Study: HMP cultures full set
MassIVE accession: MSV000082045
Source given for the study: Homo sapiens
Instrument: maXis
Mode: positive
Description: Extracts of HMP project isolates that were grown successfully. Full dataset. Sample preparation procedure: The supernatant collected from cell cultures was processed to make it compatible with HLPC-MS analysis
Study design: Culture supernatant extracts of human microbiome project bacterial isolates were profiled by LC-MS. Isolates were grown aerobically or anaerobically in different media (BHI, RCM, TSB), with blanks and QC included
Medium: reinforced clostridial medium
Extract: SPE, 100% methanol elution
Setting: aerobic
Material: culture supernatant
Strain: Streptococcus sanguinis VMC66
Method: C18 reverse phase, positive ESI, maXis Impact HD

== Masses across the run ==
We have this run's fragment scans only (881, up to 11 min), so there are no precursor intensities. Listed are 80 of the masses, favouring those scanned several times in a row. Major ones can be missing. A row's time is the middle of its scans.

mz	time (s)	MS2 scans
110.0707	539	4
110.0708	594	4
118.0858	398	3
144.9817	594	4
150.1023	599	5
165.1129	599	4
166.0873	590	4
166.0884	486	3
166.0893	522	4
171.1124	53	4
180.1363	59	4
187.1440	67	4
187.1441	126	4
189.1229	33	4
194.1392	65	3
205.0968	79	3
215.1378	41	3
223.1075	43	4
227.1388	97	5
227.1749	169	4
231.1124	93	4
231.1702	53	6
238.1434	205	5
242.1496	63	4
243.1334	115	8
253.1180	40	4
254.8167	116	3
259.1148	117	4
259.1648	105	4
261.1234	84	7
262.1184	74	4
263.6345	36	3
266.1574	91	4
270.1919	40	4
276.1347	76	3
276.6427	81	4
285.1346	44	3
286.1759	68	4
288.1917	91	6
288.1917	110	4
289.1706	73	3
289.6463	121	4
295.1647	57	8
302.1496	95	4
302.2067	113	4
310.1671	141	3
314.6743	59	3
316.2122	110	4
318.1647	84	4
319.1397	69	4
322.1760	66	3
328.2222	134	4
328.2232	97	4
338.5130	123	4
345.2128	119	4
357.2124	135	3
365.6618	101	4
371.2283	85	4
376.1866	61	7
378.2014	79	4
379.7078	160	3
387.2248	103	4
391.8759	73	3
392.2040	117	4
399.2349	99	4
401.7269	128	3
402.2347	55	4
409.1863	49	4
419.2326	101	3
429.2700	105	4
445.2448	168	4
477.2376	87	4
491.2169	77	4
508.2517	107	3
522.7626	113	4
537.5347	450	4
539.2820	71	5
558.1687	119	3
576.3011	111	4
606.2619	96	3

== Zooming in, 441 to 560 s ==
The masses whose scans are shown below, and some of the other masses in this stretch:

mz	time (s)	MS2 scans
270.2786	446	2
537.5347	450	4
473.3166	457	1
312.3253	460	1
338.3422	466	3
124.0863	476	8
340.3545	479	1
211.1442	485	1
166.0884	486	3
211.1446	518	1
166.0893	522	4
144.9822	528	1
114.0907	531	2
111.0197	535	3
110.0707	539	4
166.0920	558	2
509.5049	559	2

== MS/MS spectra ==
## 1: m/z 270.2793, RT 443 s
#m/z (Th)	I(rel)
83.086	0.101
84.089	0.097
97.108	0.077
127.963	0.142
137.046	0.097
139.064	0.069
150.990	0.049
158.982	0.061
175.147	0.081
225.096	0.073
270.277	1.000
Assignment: Best ion formula, uncertain: C17H36NO+.

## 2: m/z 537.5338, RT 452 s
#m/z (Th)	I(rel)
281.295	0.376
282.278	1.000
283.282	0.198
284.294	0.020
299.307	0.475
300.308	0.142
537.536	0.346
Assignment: [M+H]+ of C34H68N2O2; a weak lead is N-[2-(hexadecanoylamino)ethyl]hexadecanamide, CCCCCCCCCCCCCCCC(=O)NCCNC(=O)CCCCCCCCCCCCCCC or something close to it. Likely class: Fatty Acyls. This scan alone may not settle the call.
Fragment ions: 537.536: C34H69N2O2+ precursor; 282.278: C18H36NO+; 281.295: C18H37N2+

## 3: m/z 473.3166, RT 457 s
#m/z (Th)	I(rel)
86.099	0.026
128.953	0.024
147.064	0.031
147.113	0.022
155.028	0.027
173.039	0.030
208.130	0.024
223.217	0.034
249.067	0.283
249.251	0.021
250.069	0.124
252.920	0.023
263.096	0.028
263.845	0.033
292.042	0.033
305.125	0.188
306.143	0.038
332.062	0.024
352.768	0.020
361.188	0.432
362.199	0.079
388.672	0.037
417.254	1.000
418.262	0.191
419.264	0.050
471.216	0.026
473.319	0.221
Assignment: Mass differences fit C4H8 to 417.254. Candidate ion formulas, none certain: C31H41N2O2+, score 0.22. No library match.

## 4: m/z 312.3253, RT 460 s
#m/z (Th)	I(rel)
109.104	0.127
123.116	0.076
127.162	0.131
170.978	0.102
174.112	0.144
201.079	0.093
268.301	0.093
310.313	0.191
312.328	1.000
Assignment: Best ion formula, uncertain: C20H42NO+. This scan alone may not settle the call.

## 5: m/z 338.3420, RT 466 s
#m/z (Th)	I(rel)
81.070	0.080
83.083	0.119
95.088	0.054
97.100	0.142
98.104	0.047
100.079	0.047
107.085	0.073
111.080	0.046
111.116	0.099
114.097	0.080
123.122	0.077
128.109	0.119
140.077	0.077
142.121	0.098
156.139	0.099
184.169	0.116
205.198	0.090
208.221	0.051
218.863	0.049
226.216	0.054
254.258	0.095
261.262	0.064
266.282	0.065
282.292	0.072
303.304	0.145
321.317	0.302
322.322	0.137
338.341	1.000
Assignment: Composition C22H44NO+; not identified further.

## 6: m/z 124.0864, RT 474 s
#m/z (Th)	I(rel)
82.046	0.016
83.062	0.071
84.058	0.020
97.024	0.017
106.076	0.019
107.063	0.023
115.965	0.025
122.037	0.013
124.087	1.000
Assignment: Best ion formula, uncertain: C6H10N3+.

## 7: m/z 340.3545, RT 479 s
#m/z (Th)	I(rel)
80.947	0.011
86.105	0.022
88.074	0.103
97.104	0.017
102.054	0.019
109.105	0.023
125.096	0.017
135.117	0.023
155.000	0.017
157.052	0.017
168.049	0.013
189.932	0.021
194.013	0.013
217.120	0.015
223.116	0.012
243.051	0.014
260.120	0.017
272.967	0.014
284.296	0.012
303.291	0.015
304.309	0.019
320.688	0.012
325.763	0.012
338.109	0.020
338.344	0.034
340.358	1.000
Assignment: Best ion formula, uncertain: C22H46NO+. This scan alone may not settle the call.

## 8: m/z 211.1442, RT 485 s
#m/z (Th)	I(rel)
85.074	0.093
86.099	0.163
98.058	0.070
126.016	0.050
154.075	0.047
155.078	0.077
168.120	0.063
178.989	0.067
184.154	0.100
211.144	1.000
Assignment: Best ion formula, uncertain: C11H19N2O2+.

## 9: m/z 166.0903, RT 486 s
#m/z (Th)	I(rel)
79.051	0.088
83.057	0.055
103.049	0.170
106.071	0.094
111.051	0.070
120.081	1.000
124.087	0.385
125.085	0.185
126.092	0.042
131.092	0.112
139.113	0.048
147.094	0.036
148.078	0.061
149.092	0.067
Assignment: Formula: undetermined. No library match.

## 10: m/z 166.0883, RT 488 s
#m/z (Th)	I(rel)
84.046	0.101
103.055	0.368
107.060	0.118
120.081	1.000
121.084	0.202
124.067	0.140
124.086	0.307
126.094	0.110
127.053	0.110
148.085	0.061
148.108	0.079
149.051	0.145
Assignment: Low-mass fragments fit 103.055 C8H7+. Formula: undetermined. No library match.

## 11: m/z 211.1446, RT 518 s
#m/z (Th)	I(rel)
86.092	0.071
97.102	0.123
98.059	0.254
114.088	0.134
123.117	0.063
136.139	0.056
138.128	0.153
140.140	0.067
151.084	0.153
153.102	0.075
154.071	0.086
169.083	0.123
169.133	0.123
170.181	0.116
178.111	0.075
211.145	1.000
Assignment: [M+H]+ of C11H18N2O2; a weak lead is Cyclo(proline-leucine), CC(C)CC1NC(=O)C2CCCN2C1=O or something close to it.

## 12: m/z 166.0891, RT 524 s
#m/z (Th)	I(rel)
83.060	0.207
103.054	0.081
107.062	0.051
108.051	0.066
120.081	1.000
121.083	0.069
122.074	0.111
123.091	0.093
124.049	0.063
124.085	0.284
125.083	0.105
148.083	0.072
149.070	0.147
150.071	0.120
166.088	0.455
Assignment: Formula: undetermined. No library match.

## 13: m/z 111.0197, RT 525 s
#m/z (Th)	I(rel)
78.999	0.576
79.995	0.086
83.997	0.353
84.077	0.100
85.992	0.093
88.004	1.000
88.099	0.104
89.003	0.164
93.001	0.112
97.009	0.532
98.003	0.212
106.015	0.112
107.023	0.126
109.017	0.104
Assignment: Best ion formula, uncertain: C2H8O3P+. This scan alone may not settle the call. Much of the strong signal is not assigned to this ion.

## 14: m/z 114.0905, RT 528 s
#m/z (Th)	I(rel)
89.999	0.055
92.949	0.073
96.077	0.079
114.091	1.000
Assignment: Composition C6H12NO+; not identified further. This scan alone may not settle the call.

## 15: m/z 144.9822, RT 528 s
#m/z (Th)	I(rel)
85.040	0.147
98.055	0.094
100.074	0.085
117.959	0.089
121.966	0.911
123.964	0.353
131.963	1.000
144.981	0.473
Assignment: Likely inorganic or metal-containing ion.

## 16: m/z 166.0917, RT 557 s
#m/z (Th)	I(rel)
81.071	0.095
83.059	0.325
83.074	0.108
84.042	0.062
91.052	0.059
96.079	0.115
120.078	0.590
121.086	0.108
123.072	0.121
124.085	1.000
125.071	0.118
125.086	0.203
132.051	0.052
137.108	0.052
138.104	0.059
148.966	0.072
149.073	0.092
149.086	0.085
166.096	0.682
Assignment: Formula: undetermined. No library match.

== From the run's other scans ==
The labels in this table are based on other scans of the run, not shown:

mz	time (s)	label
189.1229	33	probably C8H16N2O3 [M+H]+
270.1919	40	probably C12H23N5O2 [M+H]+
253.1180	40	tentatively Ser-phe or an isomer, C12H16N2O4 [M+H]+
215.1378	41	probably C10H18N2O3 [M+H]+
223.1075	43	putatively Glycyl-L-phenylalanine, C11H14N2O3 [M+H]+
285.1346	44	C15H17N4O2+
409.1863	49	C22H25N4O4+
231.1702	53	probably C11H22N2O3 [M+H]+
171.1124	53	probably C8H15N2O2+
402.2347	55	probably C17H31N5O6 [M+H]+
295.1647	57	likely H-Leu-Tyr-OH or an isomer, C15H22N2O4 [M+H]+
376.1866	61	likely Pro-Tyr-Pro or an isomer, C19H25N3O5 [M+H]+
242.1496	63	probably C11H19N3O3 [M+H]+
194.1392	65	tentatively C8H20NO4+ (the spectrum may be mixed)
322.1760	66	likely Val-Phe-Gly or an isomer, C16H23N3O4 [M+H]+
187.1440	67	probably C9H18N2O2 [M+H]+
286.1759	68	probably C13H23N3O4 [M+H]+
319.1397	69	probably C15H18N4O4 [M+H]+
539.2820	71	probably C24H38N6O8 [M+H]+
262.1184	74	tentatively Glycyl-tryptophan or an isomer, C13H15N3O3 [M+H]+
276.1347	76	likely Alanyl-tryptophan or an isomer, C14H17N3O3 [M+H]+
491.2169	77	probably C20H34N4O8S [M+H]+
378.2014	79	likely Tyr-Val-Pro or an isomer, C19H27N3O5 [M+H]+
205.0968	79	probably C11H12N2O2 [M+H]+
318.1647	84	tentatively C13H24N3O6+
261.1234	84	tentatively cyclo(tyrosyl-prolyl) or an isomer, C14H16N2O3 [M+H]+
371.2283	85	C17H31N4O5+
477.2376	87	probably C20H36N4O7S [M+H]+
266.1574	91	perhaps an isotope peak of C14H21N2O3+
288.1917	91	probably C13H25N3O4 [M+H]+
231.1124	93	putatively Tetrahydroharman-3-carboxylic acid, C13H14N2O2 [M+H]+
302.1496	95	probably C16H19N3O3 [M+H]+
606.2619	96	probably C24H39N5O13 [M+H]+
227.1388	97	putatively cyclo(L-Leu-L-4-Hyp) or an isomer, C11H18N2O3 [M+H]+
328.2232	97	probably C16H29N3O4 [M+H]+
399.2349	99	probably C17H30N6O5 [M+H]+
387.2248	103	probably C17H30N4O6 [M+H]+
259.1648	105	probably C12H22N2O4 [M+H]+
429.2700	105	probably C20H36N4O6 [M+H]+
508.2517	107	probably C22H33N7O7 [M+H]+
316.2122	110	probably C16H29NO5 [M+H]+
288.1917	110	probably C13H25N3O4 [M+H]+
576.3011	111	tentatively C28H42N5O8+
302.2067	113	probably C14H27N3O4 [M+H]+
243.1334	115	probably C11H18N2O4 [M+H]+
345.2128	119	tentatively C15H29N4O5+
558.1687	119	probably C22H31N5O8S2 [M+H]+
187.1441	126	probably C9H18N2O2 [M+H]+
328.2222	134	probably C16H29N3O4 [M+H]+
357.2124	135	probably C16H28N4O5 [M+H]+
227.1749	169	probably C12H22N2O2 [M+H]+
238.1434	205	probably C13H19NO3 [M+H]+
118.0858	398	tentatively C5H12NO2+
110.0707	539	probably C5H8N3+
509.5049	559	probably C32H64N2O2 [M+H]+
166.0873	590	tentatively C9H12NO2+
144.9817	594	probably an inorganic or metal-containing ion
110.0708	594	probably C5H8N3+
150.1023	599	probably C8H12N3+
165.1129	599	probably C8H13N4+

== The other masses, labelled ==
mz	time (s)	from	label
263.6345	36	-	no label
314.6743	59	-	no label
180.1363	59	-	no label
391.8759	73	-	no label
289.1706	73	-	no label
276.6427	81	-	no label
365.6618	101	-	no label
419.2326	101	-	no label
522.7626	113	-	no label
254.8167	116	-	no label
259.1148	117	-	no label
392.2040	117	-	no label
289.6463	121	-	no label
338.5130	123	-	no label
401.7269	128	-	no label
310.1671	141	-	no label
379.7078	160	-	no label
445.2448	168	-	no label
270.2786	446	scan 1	tentatively C17H36NO+
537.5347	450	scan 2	tentatively N-[2-(hexadecanoylamino)ethyl]hexadecanamide or an isomer, C34H68N2O2 [M+H]+, usually a lab contaminant
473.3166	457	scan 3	no label
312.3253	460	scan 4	tentatively C20H42NO+
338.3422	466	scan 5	probably C22H44NO+
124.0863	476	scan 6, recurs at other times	tentatively C6H10N3+ (perhaps background, or a peak's tail)
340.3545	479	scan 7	tentatively C22H46NO+
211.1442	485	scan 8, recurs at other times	tentatively C11H19N2O2+ (perhaps background, or a peak's tail)
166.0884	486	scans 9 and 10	no label
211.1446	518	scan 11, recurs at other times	tentatively Cyclo(proline-leucine) or an isomer, C11H18N2O2 [M+H]+ (perhaps background, or a peak's tail)
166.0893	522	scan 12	no label
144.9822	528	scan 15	probably an inorganic or metal-containing ion
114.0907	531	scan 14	probably C6H12NO+
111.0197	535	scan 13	tentatively C2H8O3P+ (the spectrum may be mixed)
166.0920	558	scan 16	no label